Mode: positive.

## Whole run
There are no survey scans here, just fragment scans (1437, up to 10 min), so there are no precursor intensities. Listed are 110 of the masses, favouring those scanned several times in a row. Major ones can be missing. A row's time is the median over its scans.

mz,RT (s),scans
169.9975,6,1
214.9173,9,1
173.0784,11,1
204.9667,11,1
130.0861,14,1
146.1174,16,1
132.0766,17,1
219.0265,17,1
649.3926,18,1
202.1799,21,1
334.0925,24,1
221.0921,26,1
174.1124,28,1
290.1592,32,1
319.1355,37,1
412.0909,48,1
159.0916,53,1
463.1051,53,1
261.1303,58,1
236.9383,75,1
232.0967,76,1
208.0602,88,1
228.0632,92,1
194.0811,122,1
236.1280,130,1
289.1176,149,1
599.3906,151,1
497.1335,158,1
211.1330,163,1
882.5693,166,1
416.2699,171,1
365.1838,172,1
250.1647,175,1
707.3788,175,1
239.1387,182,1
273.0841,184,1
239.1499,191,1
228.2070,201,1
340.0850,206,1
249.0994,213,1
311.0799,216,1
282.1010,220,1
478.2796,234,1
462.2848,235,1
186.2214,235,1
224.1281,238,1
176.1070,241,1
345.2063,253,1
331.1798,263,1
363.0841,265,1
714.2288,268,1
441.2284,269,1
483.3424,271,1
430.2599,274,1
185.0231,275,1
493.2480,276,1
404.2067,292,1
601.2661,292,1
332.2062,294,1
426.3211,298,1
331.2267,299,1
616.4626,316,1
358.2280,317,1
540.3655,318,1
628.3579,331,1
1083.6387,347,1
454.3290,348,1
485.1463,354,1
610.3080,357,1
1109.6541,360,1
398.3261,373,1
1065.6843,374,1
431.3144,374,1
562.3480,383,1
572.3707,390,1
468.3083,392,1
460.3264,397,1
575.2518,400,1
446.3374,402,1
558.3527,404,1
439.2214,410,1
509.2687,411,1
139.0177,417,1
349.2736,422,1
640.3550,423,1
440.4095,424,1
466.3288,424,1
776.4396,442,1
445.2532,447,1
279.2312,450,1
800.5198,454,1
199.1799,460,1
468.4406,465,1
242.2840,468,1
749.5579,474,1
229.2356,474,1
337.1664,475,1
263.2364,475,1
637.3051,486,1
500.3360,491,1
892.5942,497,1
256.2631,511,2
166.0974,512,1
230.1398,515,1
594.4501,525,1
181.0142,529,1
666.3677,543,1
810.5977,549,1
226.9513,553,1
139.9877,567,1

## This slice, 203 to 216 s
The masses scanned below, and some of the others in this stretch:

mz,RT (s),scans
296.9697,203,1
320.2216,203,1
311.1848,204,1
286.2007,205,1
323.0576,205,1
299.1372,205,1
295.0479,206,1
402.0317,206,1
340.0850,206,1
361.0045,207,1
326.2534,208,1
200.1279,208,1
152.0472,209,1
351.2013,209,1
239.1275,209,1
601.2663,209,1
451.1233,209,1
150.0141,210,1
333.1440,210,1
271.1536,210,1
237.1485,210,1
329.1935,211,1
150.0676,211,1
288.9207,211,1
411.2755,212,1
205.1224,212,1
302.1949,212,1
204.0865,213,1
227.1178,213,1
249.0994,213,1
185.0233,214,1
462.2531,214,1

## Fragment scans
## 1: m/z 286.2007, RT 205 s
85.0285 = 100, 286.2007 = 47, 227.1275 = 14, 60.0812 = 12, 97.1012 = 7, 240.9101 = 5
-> The ion is C15H28NO4+. (p = 1.00). Class: Fatty Acyls.
Fragment ions: 286.2007 C15H28NO4+ (precursor); 227.1275 C12H19O4+ loss of C3H9N; 97.1012 C7H13+; 85.0285 C4H5O2+; 60.0812 C3H10N+

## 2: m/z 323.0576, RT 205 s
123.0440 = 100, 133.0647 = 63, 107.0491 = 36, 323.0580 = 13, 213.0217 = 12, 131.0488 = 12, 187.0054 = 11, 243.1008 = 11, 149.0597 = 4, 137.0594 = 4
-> C15H15O6S+; most likely C15H14O6S as [M+H]+. No structure assigned. (p = 0.99).
Candidates for C15H14O6S [M+H]+, with the chance of each: O=S(=O)(O)Oc1ccc(C2COc3cc(O)ccc3C2)cc1: 0.31; not listed: 0.69
Fragment ions: 323.0580 C15H15O6S+ (precursor); 243.1008 C15H15O3+ loss of SO3; 213.0217 C9H9O4S+; 187.0054 C7H7O4S+; 149.0597 C9H9O2+; 137.0594 C8H9O2+; 133.0647 C9H9O+; 131.0488 C9H7O+; 123.0440 C7H7O2+; 107.0491 C7H7O+

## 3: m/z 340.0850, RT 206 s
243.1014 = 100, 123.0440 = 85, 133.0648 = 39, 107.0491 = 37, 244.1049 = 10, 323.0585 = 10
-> Appears at about the same time as scan 2, and the two masses fit one molecule, C15H14O6S, as [M+H]+ there and [M+NH4]+ here. That would make the ion C15H18NO6S+.
Candidates for C15H14O6S [M+NH4]+, with the chance of each: O=S(=O)(O)Oc1ccc(C2COc3cc(O)ccc3C2)cc1: 0.24; O=S(=O)(O)Oc1cccc(C2COc3cc(O)ccc3C2)c1 (in silico): 0.03; O=S(=O)(O)Oc1ccc2c(c1)OCC(c1ccc(O)cc1)C2 (in silico): 0.03; not listed: 0.70
Fragment ions: 323.0585 C15H15O6S+ loss of NH3; 243.1014 C15H15O3+ loss of H3NO3S; 133.0648 C9H9O+; 123.0440 C7H7O2+; 107.0491 C7H7O+

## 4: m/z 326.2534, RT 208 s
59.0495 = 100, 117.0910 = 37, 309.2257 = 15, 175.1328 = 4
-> [M+NH4]+ of C15H32O6, probably PPG (5), CC(O)COC(C)COC(C)COC(C)COC(C)CO. (p = 0.71). Class: Organooxygen compounds.
Candidates for C15H32O6 [M+NH4]+, with the chance of each: PPG (5), CC(O)COC(C)COC(C)COC(C)COC(C)CO: 0.71; OCCCOCCCOCCCOCCCOCCCO: 0.09; CC(O)COCC(C)OC(C)COCC(C)OC(C)CO: 0.03; not listed: 0.17
Fragment ions: 175.1328 C9H19O3+; 117.0910 C6H13O2+; 59.0495 C3H7O+

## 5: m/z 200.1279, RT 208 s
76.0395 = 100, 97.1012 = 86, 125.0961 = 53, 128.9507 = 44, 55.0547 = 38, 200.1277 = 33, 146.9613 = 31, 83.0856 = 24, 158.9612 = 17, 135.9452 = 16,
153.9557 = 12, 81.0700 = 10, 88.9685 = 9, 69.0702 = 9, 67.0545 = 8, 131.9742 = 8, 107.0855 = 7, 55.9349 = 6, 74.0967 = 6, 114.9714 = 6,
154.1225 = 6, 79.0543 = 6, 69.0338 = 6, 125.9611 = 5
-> The ion is C10H18NO3+. (p = 1.00). Class: Carboxylic acids and derivatives.
Fragment ions: 200.1277 C10H18NO3+ (precursor); 154.1225 C9H16NO+ loss of CH2O2; 125.0961 C8H13O+ loss of C2H5NO2; 107.0855 C8H11+ loss of C2H7NO3; 97.1012 C7H13+; 83.0856 C6H11+; 81.0700 C6H9+; 79.0543 C6H7+; 76.0395 C2H6NO2+; 74.0967 C4H12N+; 69.0702 C5H9+; 69.0338 C4H5O+; 67.0545 C5H7+; 55.0547 C4H7+

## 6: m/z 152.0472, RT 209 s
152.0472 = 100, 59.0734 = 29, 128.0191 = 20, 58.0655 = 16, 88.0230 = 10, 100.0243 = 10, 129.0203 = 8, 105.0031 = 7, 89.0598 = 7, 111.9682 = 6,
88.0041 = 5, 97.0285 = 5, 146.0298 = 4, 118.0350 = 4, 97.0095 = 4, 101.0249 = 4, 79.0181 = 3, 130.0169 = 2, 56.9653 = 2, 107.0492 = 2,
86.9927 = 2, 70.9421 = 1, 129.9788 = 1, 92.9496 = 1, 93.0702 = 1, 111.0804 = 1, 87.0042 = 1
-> Best ion formula, uncertain: C6H11KNO+. This ion alone may not settle the call.

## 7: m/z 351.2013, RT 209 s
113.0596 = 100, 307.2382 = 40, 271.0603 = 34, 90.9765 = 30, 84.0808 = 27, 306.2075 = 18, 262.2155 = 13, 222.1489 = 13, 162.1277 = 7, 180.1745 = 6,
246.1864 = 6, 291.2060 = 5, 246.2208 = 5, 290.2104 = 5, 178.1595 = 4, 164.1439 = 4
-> By mass alone: 162.1277 C11H16N+, 113.0596 C6H9O2+, 84.0808 C5H10N+. Commonly read as 84.0808 (lysine or pipecolate immonium), though other structures fit.

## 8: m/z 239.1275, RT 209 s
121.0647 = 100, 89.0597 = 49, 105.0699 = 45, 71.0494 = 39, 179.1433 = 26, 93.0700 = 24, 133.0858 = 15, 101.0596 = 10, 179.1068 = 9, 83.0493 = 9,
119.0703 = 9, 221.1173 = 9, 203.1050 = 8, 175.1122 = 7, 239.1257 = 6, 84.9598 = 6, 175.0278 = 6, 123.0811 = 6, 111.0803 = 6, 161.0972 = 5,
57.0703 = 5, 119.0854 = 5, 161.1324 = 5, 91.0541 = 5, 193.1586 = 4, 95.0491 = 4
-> C13H19O4+; most likely C13H18O4 as [M+H]+. No structure assigned. (p = 0.96).
Candidates for C13H18O4 [M+H]+, with the chance of each: Cc1ccc(C2OCC(CO)(CO)CO2)cc1: 0.21; [2-benzyl-5-(hydroxymethyl)-1,3-dioxan-5-yl]methanol, OCC1(CO)COC(Cc2ccccc2)OC1: 0.03; not listed: 0.76
Fragment ions: 239.1257 C13H19O4+ (precursor); 221.1173 C13H17O3+ loss of H2O; 179.1068 C11H15O2+ loss of C2H4O2; 175.1122 C12H15O+ loss of CH2O2 + H2O; 161.1324 C12H17+ loss of CH2O4; 133.0858 C6H13O3+; 123.0811 C8H11O+; 121.0647 C8H9O+; 119.0854 C9H11+; 119.0703 C5H11O3+; 111.0803 C7H11O+; 105.0699 C8H9+; 101.0596 C5H9O2+; 95.0491 C6H7O+; 93.0700 C7H9+; 91.0541 C7H7+; 89.0597 C4H9O2+; 83.0493 C5H7O+; 71.0494 C4H7O+; 57.0703 C4H9+

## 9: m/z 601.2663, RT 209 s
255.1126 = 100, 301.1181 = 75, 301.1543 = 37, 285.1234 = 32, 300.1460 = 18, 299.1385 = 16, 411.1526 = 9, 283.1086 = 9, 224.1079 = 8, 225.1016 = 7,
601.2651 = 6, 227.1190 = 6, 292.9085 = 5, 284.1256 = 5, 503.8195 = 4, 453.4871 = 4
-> C33H37N4O7+; most likely C33H36N4O7 as [M+H]+. No structure assigned. (p = 0.97).
Fragment ions: 601.2651 C33H37N4O7+ (precursor); 301.1543 C17H21N2O3+; 301.1181 C16H17N2O4+; 300.1460 C17H20N2O3+•; 299.1385 C17H19N2O3+; 285.1234 C16H17N2O3+; 283.1086 C16H15N2O3+; 255.1126 C15H15N2O2+; 225.1016 C14H13N2O+; 224.1079 C15H14NO+

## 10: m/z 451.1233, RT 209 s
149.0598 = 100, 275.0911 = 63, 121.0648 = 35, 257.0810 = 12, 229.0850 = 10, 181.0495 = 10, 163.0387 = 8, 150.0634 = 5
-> C21H23O11+; most likely C21H22O11 as [M+H]+. No structure assigned. (p = 0.99).
Fragment ions: 275.0911 C15H15O5+; 257.0810 C15H13O4+; 229.0850 C14H13O3+; 181.0495 C9H9O4+; 163.0387 C9H7O3+; 149.0598 C9H9O2+; 121.0648 C8H9O+

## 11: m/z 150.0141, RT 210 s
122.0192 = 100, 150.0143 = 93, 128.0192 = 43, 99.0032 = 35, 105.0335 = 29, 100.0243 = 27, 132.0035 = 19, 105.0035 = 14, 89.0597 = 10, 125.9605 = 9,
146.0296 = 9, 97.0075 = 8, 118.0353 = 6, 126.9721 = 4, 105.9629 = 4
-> Mass differences fit H2O to 132.0035, CO to 122.0192.

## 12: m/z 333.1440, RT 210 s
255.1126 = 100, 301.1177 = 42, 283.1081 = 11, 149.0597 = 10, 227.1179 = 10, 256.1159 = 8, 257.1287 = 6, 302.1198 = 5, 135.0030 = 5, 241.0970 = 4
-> C17H21N2O5+; most likely C17H20N2O5 as [M+H]+. No structure assigned. (p = 0.92).
Fragment ions: 301.1177 C16H17N2O4+ loss of CH4O; 283.1081 C16H15N2O3+; 257.1287 C15H17N2O2+ loss of C2H4O3; 255.1126 C15H15N2O2+ loss of C2H6O3; 241.0970 C14H13N2O2+ loss of C3H8O3; 227.1179 C14H15N2O+; 149.0597 C9H9O2+; 135.0030 C2H3N2O5+

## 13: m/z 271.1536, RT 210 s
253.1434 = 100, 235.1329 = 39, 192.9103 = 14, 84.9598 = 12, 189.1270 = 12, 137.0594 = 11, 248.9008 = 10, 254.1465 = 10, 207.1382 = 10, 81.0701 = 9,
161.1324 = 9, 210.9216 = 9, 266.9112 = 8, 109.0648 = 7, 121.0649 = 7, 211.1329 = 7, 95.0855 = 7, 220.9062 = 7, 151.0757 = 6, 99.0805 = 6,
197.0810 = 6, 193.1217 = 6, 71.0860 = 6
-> C14H23O5+; most likely C14H22O5 as [M+H]+. No structure assigned. (p = 0.90).
Fragment ions: 253.1434 C14H21O4+ loss of H2O; 235.1329 C14H19O3+ loss of 2 H2O; 211.1329 C12H19O3+ loss of C2H4O2; 207.1382 C13H19O2+ loss of CH2O2 + H2O; 197.0810 C10H13O4+ loss of C4H10O; 193.1217 C12H17O2+ loss of C2H6O3; 189.1270 C13H17O+; 161.1324 C12H17+; 151.0757 C9H11O2+; 137.0594 C8H9O2+; 121.0649 C8H9O+; 109.0648 C7H9O+; 99.0805 C6H11O+; 95.0855 C7H11+; 81.0701 C6H9+; 71.0860 C5H11+

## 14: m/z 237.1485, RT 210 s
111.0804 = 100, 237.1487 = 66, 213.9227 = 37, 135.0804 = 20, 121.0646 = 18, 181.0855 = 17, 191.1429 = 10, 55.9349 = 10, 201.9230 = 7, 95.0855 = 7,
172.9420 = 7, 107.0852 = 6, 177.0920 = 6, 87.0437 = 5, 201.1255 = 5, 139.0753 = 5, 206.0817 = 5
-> The ion is C14H21O3+. (p = 0.93).
Candidates for C14H20O3 [M+H]+, with the chance of each: CC(=O)C=CC1(C)C(=O)C2(CCC1(C)C)CO2: 0.07; CC(=O)C1C(O)CCC2=CC(=O)CC(C)C21C: 0.04; 4-(2-hydroxy-5-methylphenyl)-5-methylhexanoic acid, Cc1ccc(O)c(C(CCC(=O)O)C(C)C)c1 (in silico): 0.03; not listed: 0.86
Fragment ions: 237.1487 C14H21O3+ (precursor); 191.1429 C13H19O+ loss of CH2O2; 181.0855 C10H13O3+ loss of C4H8; 139.0753 C8H11O2+ loss of C6H10O; 135.0804 C9H11O+; 121.0646 C8H9O+; 111.0804 C7H11O+; 107.0852 C8H11+; 95.0855 C7H11+; 87.0437 C4H7O2+

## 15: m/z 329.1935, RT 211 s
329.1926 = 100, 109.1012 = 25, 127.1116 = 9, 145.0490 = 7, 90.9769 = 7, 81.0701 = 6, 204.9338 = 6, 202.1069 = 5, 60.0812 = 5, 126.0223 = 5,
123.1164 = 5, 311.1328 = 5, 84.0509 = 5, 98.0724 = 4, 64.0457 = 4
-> By mass alone: 127.1116 C8H15O+, 123.1164 C9H15+, 109.1012 C8H13+, 81.0701 C6H9+, 60.0812 C3H10N+.

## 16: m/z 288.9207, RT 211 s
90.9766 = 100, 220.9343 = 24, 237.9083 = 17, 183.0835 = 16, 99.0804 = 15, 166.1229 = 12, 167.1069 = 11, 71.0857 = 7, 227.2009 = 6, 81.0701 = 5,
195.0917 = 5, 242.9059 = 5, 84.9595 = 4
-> By mass alone: 71.0857 C5H11+.

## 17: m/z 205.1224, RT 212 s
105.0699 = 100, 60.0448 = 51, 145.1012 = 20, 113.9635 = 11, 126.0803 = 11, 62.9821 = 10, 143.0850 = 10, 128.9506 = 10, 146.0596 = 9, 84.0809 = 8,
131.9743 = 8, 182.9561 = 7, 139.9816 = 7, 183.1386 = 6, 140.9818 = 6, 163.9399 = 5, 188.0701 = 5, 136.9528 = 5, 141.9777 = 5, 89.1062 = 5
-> Best ion formula, uncertain: C13H17O2+. Possibly formed in the source. (p = 0.54).
Fragment ions: 145.1012 C11H13+ loss of C2H4O2; 143.0850 C11H11+ loss of C2H6O2; 105.0699 C8H9+

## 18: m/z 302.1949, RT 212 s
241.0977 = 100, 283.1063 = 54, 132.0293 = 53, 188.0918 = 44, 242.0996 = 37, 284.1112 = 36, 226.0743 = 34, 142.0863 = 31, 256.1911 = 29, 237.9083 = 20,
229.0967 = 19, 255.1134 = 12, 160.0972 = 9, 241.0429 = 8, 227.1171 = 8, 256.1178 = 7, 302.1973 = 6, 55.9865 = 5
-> Best ion formula, uncertain: C15H28NO5+. This scan alone may not settle the call. Some main peaks are unassigned, so the spectrum may be mixed.

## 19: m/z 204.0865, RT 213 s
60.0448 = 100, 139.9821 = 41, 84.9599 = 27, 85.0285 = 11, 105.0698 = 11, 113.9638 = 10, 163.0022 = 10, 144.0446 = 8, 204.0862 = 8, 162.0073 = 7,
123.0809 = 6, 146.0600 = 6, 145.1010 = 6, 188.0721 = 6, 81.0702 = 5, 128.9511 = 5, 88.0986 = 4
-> Best ion formula, uncertain: C8H14NO5+. This spectrum alone may not be enough to confirm it. (p = 0.84).
Fragment ions: 204.0862 C8H14NO5+ (precursor); 85.0285 C4H5O2+; 81.0702 C6H9+; 60.0448 C2H6NO+

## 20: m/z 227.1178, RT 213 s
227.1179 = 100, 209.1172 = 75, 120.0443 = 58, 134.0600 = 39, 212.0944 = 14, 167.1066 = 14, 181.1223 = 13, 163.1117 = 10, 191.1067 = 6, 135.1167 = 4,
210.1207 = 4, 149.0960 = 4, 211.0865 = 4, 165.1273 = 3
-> By mass alone: 163.1117 C11H15O+, 149.0960 C10H13O+, 135.1167 C10H15+.

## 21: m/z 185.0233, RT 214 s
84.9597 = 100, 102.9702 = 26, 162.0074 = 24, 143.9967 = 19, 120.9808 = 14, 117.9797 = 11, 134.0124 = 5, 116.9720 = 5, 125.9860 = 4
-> Reads as calcium adduct ion (CaC5H9N2O3+). (p = 0.93)

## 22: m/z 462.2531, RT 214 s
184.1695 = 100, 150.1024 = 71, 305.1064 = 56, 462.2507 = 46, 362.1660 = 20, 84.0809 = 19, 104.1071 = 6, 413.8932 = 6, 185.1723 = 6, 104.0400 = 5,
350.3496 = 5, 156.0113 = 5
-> Candidate ion formulas, none certain: C31H32N3O+, score 0.65. The first would be C31H31N3O as [M+H]+. If C31H32N3O+: peaks explained: 362.1660 C25H20N3+, 305.1064 C22H13N2+, 184.1695 C11H22NO+, 150.1024 C8H12N3+, 104.1071 C5H14NO+, 84.0809 C5H10N+.

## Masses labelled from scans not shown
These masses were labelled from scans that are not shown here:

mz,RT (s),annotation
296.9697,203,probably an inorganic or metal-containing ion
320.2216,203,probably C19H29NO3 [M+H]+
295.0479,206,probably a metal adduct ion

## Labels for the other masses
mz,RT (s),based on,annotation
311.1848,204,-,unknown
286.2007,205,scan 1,C15H28NO4+
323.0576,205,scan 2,probably C15H14O6S [M+H]+
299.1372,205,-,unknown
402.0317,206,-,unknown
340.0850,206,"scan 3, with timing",probably [M+NH4]+ of the molecule that gives 323.0576 (C15H14O6S)
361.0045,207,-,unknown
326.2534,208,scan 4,"likely PPG (5), C15H32O6 [M+NH4]+, usually a lab contaminant"
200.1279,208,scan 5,C10H18NO3+
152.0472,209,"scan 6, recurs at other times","tentatively C6H11KNO+ (perhaps background, or a peak's tail)"
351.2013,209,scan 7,unknown
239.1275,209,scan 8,probably C13H18O4 [M+H]+
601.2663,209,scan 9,probably C33H36N4O7 [M+H]+
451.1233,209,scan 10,probably C21H22O11 [M+H]+
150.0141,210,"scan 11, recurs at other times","unknown (perhaps background, or a peak's tail)"
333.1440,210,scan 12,probably C17H20N2O5 [M+H]+
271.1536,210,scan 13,probably C14H22O5 [M+H]+
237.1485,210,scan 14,C14H21O3+
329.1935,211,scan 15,unknown
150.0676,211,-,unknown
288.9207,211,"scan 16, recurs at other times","unknown (perhaps background, or a peak's tail)"
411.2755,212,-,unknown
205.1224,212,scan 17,tentatively C13H17O2+
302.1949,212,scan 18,tentatively C15H28NO5+ (the spectrum may be mixed)
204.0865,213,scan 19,tentatively C8H14NO5+
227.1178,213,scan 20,unknown
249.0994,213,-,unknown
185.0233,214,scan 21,probably a calcium adduct ion
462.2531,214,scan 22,unknown

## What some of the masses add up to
- At 205 s, 2 masses probably come from one molecule, C15H14O6S: 323.0576 [M+H]+ and 340.0850 [M+NH4]+.